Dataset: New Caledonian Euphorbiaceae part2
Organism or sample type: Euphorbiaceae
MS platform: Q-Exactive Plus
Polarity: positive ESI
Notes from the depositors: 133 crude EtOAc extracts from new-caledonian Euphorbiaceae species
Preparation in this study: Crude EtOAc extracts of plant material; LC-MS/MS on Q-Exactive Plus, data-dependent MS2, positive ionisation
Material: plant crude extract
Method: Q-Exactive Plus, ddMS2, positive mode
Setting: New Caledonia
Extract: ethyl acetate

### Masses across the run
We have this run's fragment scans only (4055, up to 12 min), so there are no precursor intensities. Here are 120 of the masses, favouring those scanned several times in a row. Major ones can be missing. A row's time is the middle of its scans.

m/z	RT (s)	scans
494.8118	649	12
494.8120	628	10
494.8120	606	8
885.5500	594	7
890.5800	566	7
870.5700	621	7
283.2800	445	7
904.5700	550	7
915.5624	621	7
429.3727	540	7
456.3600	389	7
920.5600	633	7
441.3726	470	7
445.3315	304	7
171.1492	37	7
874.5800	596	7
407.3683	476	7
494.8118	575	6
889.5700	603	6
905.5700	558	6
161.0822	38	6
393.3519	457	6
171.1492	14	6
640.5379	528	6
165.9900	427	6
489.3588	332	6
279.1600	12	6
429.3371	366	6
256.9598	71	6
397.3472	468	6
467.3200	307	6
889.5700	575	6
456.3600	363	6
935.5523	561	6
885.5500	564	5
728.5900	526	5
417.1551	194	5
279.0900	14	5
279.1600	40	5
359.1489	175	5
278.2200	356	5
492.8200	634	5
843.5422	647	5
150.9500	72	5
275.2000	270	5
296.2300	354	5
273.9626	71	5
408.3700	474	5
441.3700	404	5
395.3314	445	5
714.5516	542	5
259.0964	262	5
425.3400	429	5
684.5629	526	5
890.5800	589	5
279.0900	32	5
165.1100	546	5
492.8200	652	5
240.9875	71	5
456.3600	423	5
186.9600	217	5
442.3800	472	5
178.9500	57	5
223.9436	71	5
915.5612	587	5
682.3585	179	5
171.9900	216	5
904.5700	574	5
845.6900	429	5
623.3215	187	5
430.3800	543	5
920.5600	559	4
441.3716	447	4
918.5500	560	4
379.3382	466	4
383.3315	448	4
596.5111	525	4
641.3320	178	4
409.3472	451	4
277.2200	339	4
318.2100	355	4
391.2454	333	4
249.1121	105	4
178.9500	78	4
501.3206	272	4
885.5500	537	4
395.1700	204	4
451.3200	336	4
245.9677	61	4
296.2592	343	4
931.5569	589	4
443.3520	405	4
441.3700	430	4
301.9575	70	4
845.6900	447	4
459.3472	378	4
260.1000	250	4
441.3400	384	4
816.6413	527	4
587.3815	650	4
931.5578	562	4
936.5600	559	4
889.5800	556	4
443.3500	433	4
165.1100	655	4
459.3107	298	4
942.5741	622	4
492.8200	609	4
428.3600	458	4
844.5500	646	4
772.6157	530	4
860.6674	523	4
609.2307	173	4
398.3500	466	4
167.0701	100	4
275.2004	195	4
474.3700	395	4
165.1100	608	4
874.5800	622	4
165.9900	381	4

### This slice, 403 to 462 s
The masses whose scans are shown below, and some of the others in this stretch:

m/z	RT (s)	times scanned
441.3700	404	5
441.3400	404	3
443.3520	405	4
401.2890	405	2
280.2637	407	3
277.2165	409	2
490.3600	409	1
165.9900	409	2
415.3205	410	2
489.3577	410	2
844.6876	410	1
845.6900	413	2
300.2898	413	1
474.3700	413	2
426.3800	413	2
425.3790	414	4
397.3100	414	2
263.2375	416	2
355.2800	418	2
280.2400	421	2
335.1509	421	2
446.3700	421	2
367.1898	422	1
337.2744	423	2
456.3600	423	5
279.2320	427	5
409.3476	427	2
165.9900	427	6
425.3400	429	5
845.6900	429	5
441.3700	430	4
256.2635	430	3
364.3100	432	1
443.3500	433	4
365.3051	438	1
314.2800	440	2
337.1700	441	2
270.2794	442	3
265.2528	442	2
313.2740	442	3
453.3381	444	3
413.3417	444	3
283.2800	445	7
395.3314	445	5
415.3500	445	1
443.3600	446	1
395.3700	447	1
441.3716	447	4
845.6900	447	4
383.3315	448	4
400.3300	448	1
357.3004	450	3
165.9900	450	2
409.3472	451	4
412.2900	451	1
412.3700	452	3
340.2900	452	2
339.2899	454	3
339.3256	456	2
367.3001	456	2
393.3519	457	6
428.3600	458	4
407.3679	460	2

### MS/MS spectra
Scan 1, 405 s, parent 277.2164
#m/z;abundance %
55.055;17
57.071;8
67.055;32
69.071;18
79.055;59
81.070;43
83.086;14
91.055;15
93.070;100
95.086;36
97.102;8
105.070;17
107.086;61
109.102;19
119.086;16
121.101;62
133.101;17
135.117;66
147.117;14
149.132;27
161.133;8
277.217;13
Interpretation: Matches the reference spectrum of FA 18:3;O: C18H30O3, ion [M+H-H2O]+. (fatty acid).
Annotated peaks: 55.055 C4H7+; 57.071 C4H9+; 67.055 C5H7+; 69.071 C5H9+; 79.055 C6H7+; 81.070 C6H9+; 83.086 C6H11+; 91.055 C7H7+; 93.070 C7H9+; 95.086 C7H11+; 97.102 C7H13+; 105.070 C8H9+; 107.086 C8H11+; 109.102 C8H13+; 119.086 C9H11+; 135.117 C10H15+; 147.117 C11H15+; 149.132 C11H17+; 161.133 C12H17+; 277.217 C18H29O2+ precursor

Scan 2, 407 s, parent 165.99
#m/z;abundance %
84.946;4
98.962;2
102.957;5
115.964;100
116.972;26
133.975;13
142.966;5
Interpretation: Likely inorganic or metal-containing ion. Estimated probability 0.80.

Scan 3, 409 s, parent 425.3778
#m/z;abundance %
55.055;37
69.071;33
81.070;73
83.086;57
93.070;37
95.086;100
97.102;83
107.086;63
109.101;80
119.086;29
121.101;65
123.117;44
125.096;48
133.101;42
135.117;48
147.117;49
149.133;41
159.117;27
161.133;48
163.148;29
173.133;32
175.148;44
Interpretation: C30H52O3, seen as [M+H-2H2O]+. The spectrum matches Protopanaxadiol, CC(C)=CCCC(C)(O)C1CCC2(C)C1C(O)CC1C3(C)CCC(O)C(C)(C)C3CCC12C (MSI level 2). Class: Lipids and lipid-like molecules / Prenol lipids.
Annotated peaks: 55.055 C4H7+; 69.071 C5H9+; 81.070 C6H9+; 83.086 C6H11+; 93.070 C7H9+; 95.086 C7H11+; 97.102 C7H13+; 107.086 C8H11+; 109.101 C8H13+; 119.086 C9H11+; 123.117 C9H15+; 135.117 C10H15+; 147.117 C11H15+; 149.133 C11H17+; 159.117 C12H15+; 161.133 C12H17+; 163.148 C12H19+; 173.133 C13H17+; 175.148 C13H19+

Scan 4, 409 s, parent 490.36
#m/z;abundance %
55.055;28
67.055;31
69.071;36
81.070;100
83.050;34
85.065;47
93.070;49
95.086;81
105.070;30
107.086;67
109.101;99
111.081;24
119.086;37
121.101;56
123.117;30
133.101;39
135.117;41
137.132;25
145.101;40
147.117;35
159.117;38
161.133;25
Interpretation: Ion formula C30H49O5+; adduct and structure open. What was isolated is the M+1 isotope of that ion. Estimated probability 0.92.

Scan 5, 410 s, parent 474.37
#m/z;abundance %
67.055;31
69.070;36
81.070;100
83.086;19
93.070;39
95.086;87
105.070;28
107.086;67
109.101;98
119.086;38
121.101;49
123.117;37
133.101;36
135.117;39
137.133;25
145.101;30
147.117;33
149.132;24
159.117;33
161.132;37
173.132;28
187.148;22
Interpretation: By mass alone: 173.132 C13H17+, 161.132 C12H17+, 159.117 C12H15+, 149.132 C11H17+, 147.117 C11H15+, 145.101 C11H13+, 137.133 C10H17+, 135.117 C10H15+, 123.117 C9H15+, 119.086 C9H11+, 109.101 C8H13+, 107.086 C8H11+, 105.070 C8H9+, 95.086 C7H11+, 93.070 C7H9+, 83.086 C6H11+, 81.070 C6H9+, 69.070 C5H9+, 67.055 C5H7+. No formula scored well. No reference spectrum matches.

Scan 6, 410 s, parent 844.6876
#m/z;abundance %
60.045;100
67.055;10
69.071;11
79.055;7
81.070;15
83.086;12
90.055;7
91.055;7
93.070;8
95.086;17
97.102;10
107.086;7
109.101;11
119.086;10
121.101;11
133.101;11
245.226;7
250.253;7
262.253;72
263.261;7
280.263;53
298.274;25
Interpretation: By mass alone: 119.086 C9H11+, 109.101 C8H13+, 107.086 C8H11+, 97.102 C7H13+, 95.086 C7H11+, 93.070 C7H9+, 91.055 C7H7+, 90.055 C3H8NO2+, 83.086 C6H11+, 81.070 C6H9+, 79.055 C6H7+, 69.071 C5H9+, 67.055 C5H7+, 60.045 C2H6NO+. No formula scored well. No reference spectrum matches.

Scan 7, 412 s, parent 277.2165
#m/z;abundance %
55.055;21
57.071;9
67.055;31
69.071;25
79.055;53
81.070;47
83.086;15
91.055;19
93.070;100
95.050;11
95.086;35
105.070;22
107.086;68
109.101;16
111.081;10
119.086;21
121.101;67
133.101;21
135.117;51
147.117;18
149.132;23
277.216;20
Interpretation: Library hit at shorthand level: FA 18:3;O | C18H30O3 | [M+H-H2O]+. The places of the oxygens and of any double bond are not determined. Class: fatty acid.
Annotated peaks: 55.055 C4H7+; 57.071 C4H9+; 67.055 C5H7+; 69.071 C5H9+; 79.055 C6H7+; 81.070 C6H9+; 83.086 C6H11+; 91.055 C7H7+; 93.070 C7H9+; 95.050 C6H7O+; 95.086 C7H11+; 105.070 C8H9+; 107.086 C8H11+; 109.101 C8H13+; 111.081 C7H11O+; 119.086 C9H11+; 135.117 C10H15+; 147.117 C11H15+; 149.132 C11H17+; 277.216 C18H29O2+ precursor

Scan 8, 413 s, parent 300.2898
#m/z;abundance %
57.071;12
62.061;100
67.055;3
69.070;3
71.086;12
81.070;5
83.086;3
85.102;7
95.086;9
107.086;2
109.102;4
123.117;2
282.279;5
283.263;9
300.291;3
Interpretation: Palmitoylethanolamide, C18H37NO2, [M+H]+, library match (level 2). SMILES CCCCCCCCCCCCCCCC(=O)NCCO Chain, branch and double-bond positions are not determined. Belongs to Carboximidic acids and derivatives.
Annotated peaks: 57.071 C4H9+; 62.061 C2H8NO+; 67.055 C5H7+; 69.070 C5H9+; 71.086 C5H11+; 81.070 C6H9+; 83.086 C6H11+; 85.102 C6H13+; 95.086 C7H11+; 109.102 C8H13+; 123.117 C9H15+; 283.263 C18H35O2+; 300.291 C18H38NO2+ precursor

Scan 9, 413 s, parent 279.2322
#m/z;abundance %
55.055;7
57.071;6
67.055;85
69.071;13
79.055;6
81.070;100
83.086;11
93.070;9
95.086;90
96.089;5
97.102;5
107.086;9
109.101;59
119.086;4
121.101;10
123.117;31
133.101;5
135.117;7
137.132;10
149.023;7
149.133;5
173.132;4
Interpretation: [M+H-H2O]+ of FA 18:2;O, C18H32O3; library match, given at the level the spectrum supports. Compound class: fatty acid.
Annotated peaks: 55.055 C4H7+; 57.071 C4H9+; 67.055 C5H7+; 69.071 C5H9+; 79.055 C6H7+; 81.070 C6H9+; 83.086 C6H11+; 93.070 C7H9+; 95.086 C7H11+; 97.102 C7H13+; 107.086 C8H11+; 109.101 C8H13+; 119.086 C9H11+; 123.117 C9H15+; 135.117 C10H15+; 137.132 C10H17+; 149.133 C11H17+

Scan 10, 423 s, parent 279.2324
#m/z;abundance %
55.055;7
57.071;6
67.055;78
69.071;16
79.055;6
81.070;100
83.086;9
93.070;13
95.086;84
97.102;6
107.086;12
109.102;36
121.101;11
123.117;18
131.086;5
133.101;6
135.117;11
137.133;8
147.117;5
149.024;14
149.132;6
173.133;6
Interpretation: C18H32O3, seen as [M+H-H2O]+: FA 18:2;O. The places of the oxygens and of any double bond are not determined. Class: fatty acid.
Annotated peaks: 55.055 C4H7+; 57.071 C4H9+; 67.055 C5H7+; 69.071 C5H9+; 79.055 C6H7+; 81.070 C6H9+; 83.086 C6H11+; 93.070 C7H9+; 95.086 C7H11+; 97.102 C7H13+; 107.086 C8H11+; 109.102 C8H13+; 123.117 C9H15+; 131.086 C10H11+; 135.117 C10H15+; 137.133 C10H17+; 147.117 C11H15+; 149.132 C11H17+

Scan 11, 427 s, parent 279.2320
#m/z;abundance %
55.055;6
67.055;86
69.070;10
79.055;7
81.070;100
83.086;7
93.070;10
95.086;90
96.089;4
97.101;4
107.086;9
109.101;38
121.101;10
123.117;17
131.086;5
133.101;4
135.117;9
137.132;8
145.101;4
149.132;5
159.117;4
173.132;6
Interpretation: [M+H]+ of FA 18:3, C18H30O2; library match, given at the level the spectrum supports. Double-bond position and branching are not determined. Class: fatty acid.
Annotated peaks: 55.055 C4H7+; 67.055 C5H7+; 69.070 C5H9+; 79.055 C6H7+; 81.070 C6H9+; 83.086 C6H11+; 93.070 C7H9+; 95.086 C7H11+; 97.101 C7H13+; 107.086 C8H11+; 109.101 C8H13+; 123.117 C9H15+; 131.086 C10H11+; 135.117 C10H15+; 137.132 C10H17+; 145.101 C11H13+; 149.132 C11H17+

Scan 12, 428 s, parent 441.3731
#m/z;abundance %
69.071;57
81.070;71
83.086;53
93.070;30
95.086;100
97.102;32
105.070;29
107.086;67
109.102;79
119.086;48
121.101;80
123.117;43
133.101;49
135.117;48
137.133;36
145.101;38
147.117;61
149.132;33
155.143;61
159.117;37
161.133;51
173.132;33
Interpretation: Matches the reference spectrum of Protopanaxatriol. Formula C30H52O4, ion [M+H-2H2O]+, structure CC(C)=CCCC(C)(O)C1CCC2(C)C1C(O)CC1C3(C)CCC(O)C(C)(C)C3C(O)CC12C. Belongs to Lipids and lipid-like molecules / Prenol lipids.
Annotated peaks: 69.071 C5H9+; 81.070 C6H9+; 83.086 C6H11+; 93.070 C7H9+; 95.086 C7H11+; 105.070 C8H9+; 107.086 C8H11+; 109.102 C8H13+; 119.086 C9H11+; 123.117 C9H15+; 135.117 C10H15+; 145.101 C11H13+; 147.117 C11H15+; 149.132 C11H17+; 159.117 C12H15+; 161.133 C12H17+; 173.132 C13H17+

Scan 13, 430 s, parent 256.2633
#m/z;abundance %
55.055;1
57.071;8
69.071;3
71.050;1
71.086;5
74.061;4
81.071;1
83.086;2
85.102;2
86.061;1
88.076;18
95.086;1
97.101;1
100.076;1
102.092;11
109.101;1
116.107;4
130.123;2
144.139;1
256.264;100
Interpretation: [M+H]+ of Palmitamide (C16H33NO); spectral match. CCCCCCCCCCCCCCCC(N)=O Lipid shorthand: FA 16:0 amide. Chain, branch and double-bond positions are not determined. Compound class: Lipids and lipid-like molecules > Fatty Acyls.
Annotated peaks: 55.055 C4H7+; 57.071 C4H9+; 69.071 C5H9+; 71.050 C4H7O+; 71.086 C5H11+; 74.061 C3H8NO+; 81.071 C6H9+; 83.086 C6H11+; 85.102 C6H13+; 86.061 C4H8NO+; 88.076 C4H10NO+; 95.086 C7H11+; 97.101 C7H13+; 100.076 C5H10NO+; 102.092 C5H12NO+; 109.101 C8H13+; 116.107 C6H14NO+; 130.123 C7H16NO+; 144.139 C8H18NO+; 256.264 C16H34NO+ precursor

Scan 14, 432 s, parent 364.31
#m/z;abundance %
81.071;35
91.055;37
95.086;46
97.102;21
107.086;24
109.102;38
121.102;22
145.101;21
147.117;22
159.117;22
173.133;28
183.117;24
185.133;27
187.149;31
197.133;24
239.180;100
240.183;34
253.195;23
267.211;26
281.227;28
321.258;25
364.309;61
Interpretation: By mass alone: 159.117 C12H15+, 147.117 C11H15+, 145.101 C11H13+, 109.102 C8H13+, 107.086 C8H11+, 97.102 C7H13+, 95.086 C7H11+, 91.055 C7H7+, 81.071 C6H9+. No formula scored well. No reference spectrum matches.

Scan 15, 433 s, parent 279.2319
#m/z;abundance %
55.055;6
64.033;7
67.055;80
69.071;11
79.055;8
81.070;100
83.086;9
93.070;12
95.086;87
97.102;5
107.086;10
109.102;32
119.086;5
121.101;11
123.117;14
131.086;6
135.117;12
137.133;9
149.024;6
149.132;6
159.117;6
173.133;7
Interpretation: Lipid FA 18:3 (C18H30O2, [M+H]+), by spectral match. The chain is known only by its carbons and double bonds. Belongs to fatty acid.
Annotated peaks: 55.055 C4H7+; 67.055 C5H7+; 69.071 C5H9+; 79.055 C6H7+; 81.070 C6H9+; 83.086 C6H11+; 93.070 C7H9+; 95.086 C7H11+; 97.102 C7H13+; 107.086 C8H11+; 109.102 C8H13+; 119.086 C9H11+; 123.117 C9H15+; 131.086 C10H11+; 135.117 C10H15+; 137.133 C10H17+; 149.132 C11H17+

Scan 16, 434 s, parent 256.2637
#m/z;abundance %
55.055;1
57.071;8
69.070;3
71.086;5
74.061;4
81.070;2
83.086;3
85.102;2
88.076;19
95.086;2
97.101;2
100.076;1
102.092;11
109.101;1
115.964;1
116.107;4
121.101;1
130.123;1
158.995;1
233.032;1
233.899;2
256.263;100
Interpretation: Level 2: Palmitamide | C16H33NO | [M+H]+ | C(CCCCCCCCCCC)CCCC(N)=O In shorthand, FA 16:0 amide. The spectrum does not place double bonds or branches. (Fatty Acyls).
Annotated peaks: 55.055 C4H7+; 57.071 C4H9+; 69.070 C5H9+; 71.086 C5H11+; 74.061 C3H8NO+; 81.070 C6H9+; 83.086 C6H11+; 85.102 C6H13+; 88.076 C4H10NO+; 95.086 C7H11+; 97.101 C7H13+; 100.076 C5H10NO+; 102.092 C5H12NO+; 116.107 C6H14NO+; 130.123 C7H16NO+; 256.263 C16H34NO+ precursor

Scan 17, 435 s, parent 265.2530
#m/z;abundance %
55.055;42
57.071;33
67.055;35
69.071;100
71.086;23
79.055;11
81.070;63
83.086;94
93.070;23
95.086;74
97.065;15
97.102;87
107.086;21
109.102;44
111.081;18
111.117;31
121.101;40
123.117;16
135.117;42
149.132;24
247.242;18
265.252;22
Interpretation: FA 18:1, C18H34O2, [M+H-H2O]+ (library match). Compound class: fatty acid.
Annotated peaks: 55.055 C4H7+; 57.071 C4H9+; 67.055 C5H7+; 69.071 C5H9+; 71.086 C5H11+; 79.055 C6H7+; 81.070 C6H9+; 83.086 C6H11+; 93.070 C7H9+; 95.086 C7H11+; 97.065 C6H9O+; 97.102 C7H13+; 107.086 C8H11+; 109.102 C8H13+; 111.081 C7H11O+; 111.117 C8H15+; 123.117 C9H15+; 135.117 C10H15+; 149.132 C11H17+; 247.242 C18H31+; 265.252 C18H33O+ precursor

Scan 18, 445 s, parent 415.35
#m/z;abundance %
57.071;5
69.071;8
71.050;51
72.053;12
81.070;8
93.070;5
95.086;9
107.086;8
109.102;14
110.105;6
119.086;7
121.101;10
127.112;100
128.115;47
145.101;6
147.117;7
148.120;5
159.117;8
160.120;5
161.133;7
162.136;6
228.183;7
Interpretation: By mass alone: 161.133 C12H17+, 159.117 C12H15+, 147.117 C11H15+, 145.101 C11H13+, 127.112 C8H15O+, 119.086 C9H11+, 109.102 C8H13+, 107.086 C8H11+, 95.086 C7H11+, 93.070 C7H9+, 81.070 C6H9+, 71.050 C4H7O+, 69.071 C5H9+, 57.071 C4H9+. No formula scored well. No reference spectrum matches.

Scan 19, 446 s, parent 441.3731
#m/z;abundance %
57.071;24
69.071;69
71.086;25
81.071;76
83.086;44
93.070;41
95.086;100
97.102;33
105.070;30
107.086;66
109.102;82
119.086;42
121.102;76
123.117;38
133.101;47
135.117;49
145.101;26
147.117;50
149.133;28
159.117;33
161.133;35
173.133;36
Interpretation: C30H52O4, seen as [M+H-2H2O]+. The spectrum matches Protopanaxatriol, C1(O)CCC2(C)C(C(O)CC3(C)C2CC(O)C2C(C(C)(O)CCC=C(C)C)CCC23C)C1(C)C (MSI level 2). Belongs to Prenol lipids.
Annotated peaks: 57.071 C4H9+; 69.071 C5H9+; 81.071 C6H9+; 83.086 C6H11+; 93.070 C7H9+; 95.086 C7H11+; 105.070 C8H9+; 107.086 C8H11+; 109.102 C8H13+; 119.086 C9H11+; 123.117 C9H15+; 135.117 C10H15+; 145.101 C11H13+; 147.117 C11H15+; 149.133 C11H17+; 159.117 C12H15+; 161.133 C12H17+; 173.133 C13H17+

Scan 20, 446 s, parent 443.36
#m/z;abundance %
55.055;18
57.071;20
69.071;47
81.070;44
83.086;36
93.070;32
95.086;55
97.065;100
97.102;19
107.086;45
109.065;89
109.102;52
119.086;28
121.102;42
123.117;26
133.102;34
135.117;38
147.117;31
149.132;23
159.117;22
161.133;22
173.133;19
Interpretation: By mass alone: 173.133 C13H17+, 161.133 C12H17+, 159.117 C12H15+, 149.132 C11H17+, 147.117 C11H15+, 135.117 C10H15+, 123.117 C9H15+, 119.086 C9H11+, 109.102 C8H13+, 109.065 C7H9O+, 107.086 C8H11+, 97.102 C7H13+, 97.065 C6H9O+, 95.086 C7H11+, 93.070 C7H9+, 83.086 C6H11+, 81.070 C6H9+, 69.071 C5H9+, 55.055 C4H7+. No formula scored well. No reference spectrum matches.

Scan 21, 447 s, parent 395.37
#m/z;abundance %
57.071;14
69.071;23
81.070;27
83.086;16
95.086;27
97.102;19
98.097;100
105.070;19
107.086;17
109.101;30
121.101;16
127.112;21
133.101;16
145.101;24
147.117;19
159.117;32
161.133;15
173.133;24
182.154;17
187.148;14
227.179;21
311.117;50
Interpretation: By mass alone: 173.133 C13H17+, 161.133 C12H17+, 159.117 C12H15+, 147.117 C11H15+, 145.101 C11H13+, 127.112 C8H15O+, 109.101 C8H13+, 107.086 C8H11+, 105.070 C8H9+, 98.097 C6H12N+, 97.102 C7H13+, 95.086 C7H11+, 83.086 C6H11+, 81.070 C6H9+, 69.071 C5H9+, 57.071 C4H9+. No formula scored well. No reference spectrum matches.

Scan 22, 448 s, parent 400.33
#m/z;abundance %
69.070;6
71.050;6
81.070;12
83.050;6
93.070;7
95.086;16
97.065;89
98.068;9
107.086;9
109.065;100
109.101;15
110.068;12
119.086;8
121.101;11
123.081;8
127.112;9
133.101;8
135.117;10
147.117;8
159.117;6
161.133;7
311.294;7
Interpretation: By mass alone: 161.133 C12H17+, 159.117 C12H15+, 147.117 C11H15+, 135.117 C10H15+, 127.112 C8H15O+, 123.081 C8H11O+, 119.086 C9H11+, 109.101 C8H13+, 109.065 C7H9O+, 107.086 C8H11+, 97.065 C6H9O+, 95.086 C7H11+, 93.070 C7H9+, 83.050 C5H7O+, 81.070 C6H9+, 71.050 C4H7O+, 69.070 C5H9+. No formula scored well. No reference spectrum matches.

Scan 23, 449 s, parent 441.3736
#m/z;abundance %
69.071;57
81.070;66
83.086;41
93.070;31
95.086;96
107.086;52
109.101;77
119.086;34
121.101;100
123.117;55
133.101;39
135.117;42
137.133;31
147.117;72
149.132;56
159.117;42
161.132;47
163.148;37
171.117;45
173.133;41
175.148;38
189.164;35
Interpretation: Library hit: Protopanaxatriol; C30H52O4; [M+H-2H2O]+; CC(C)=CCCC(C)(O)C1CCC2(C)C1C(O)CC1C3(C)CCC(O)C(C)(C)C3C(O)CC12C. Stereochemistry is not determined. Class: Lipids and lipid-like molecules / Prenol lipids.
Annotated peaks: 69.071 C5H9+; 81.070 C6H9+; 83.086 C6H11+; 93.070 C7H9+; 95.086 C7H11+; 107.086 C8H11+; 109.101 C8H13+; 119.086 C9H11+; 123.117 C9H15+; 135.117 C10H15+; 147.117 C11H15+; 149.132 C11H17+; 159.117 C12H15+; 161.132 C12H17+; 163.148 C12H19+; 171.117 C13H15+; 173.133 C13H17+; 175.148 C13H19+; 189.164 C14H21+

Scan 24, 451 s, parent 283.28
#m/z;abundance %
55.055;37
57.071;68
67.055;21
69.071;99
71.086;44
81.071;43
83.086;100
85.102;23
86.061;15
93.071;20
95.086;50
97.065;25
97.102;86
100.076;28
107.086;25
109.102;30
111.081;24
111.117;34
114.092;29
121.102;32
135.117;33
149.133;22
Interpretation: By mass alone: 83.086 C6H11+, 81.071 C6H9+, 71.086 C5H11+, 69.071 C5H9+, 67.055 C5H7+. No formula scored well. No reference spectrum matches.

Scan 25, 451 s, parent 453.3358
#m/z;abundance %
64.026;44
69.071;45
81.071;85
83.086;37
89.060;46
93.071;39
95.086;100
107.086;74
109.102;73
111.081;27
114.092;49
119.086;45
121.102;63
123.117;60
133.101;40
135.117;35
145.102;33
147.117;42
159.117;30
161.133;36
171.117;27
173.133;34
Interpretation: By mass alone: 173.133 C13H17+, 171.117 C13H15+, 161.133 C12H17+, 159.117 C12H15+, 147.117 C11H15+, 145.102 C11H13+, 135.117 C10H15+, 123.117 C9H15+, 119.086 C9H11+, 114.092 C6H12NO+, 111.081 C7H11O+, 109.102 C8H13+, 107.086 C8H11+, 95.086 C7H11+, 93.071 C7H9+, 89.060 C4H9O2+, 83.086 C6H11+, 81.071 C6H9+. No formula scored well. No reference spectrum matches.

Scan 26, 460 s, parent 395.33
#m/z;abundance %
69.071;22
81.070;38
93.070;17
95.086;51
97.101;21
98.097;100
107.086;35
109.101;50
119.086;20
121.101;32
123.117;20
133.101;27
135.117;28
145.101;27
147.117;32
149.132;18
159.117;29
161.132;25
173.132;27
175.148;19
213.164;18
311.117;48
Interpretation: By mass alone: 173.132 C13H17+, 161.132 C12H17+, 159.117 C12H15+, 149.132 C11H17+, 147.117 C11H15+, 145.101 C11H13+, 135.117 C10H15+, 123.117 C9H15+, 119.086 C9H11+, 109.101 C8H13+, 107.086 C8H11+, 98.097 C6H12N+, 97.101 C7H13+, 95.086 C7H11+, 93.070 C7H9+, 81.070 C6H9+, 69.071 C5H9+. No formula scored well. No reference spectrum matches.

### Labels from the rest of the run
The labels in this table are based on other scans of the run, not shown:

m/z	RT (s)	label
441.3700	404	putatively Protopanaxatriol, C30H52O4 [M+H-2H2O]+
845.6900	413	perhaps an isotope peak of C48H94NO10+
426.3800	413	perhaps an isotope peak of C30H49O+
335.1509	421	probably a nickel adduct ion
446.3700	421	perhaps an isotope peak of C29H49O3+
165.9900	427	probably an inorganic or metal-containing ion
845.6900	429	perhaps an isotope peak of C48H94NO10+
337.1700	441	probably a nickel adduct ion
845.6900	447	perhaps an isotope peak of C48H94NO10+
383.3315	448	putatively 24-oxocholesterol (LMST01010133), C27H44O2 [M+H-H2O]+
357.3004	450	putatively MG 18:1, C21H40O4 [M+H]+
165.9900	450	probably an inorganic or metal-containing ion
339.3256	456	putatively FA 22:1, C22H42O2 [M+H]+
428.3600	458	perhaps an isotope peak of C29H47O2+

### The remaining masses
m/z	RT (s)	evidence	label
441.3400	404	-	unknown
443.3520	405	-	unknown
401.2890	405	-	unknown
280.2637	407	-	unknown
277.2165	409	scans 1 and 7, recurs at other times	putatively FA 18:3;O, C18H30O3 [M+H-H2O]+ (perhaps background, or a peak's tail)
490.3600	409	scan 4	perhaps an isotope peak of C30H49O5+
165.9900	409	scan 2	probably an inorganic or metal-containing ion
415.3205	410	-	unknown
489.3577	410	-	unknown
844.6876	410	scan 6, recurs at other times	unknown (perhaps background, or a peak's tail)
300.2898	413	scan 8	putatively Palmitoylethanolamide or an isomer, C18H37NO2 [M+H]+
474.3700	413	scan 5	unknown
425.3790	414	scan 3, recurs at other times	putatively Protopanaxadiol, C30H52O3 [M+H-2H2O]+ (perhaps background, or a peak's tail)
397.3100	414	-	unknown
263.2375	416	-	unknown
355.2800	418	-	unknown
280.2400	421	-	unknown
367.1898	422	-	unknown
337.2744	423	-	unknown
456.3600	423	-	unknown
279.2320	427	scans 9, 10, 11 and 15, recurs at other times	putatively FA 18:2;O, C18H32O3 [M+H-H2O]+ (perhaps background, or a peak's tail)
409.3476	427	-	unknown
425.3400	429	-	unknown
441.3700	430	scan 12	putatively Protopanaxatriol, C30H52O4 [M+H-2H2O]+
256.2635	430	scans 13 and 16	putatively Palmitamide or an isomer, C16H33NO [M+H]+, usually a lab contaminant
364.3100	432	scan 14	unknown
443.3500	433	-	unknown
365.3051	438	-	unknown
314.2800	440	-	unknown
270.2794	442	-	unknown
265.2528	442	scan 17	putatively FA 18:1, C18H34O2 [M+H-H2O]+
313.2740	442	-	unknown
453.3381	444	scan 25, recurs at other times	unknown (perhaps background, or a peak's tail)
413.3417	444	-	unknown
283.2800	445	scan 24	unknown
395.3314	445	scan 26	unknown
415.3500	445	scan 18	unknown
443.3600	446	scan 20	unknown
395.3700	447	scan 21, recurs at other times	unknown (perhaps background, or a peak's tail)
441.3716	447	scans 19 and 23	putatively Protopanaxatriol, C30H52O4 [M+H-2H2O]+
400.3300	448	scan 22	unknown
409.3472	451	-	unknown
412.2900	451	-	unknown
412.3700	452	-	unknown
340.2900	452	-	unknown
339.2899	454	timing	probably [M+H-H2O]+ of the molecule that gives 357.3004 (putatively MG 18:1)
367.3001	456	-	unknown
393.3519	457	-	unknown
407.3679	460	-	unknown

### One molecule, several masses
- At 450 s, 2 masses probably come from one molecule, putatively MG 18:1 (C21H40O4): 357.3004 [M+H]+ and 339.2899 [M+H-H2O]+.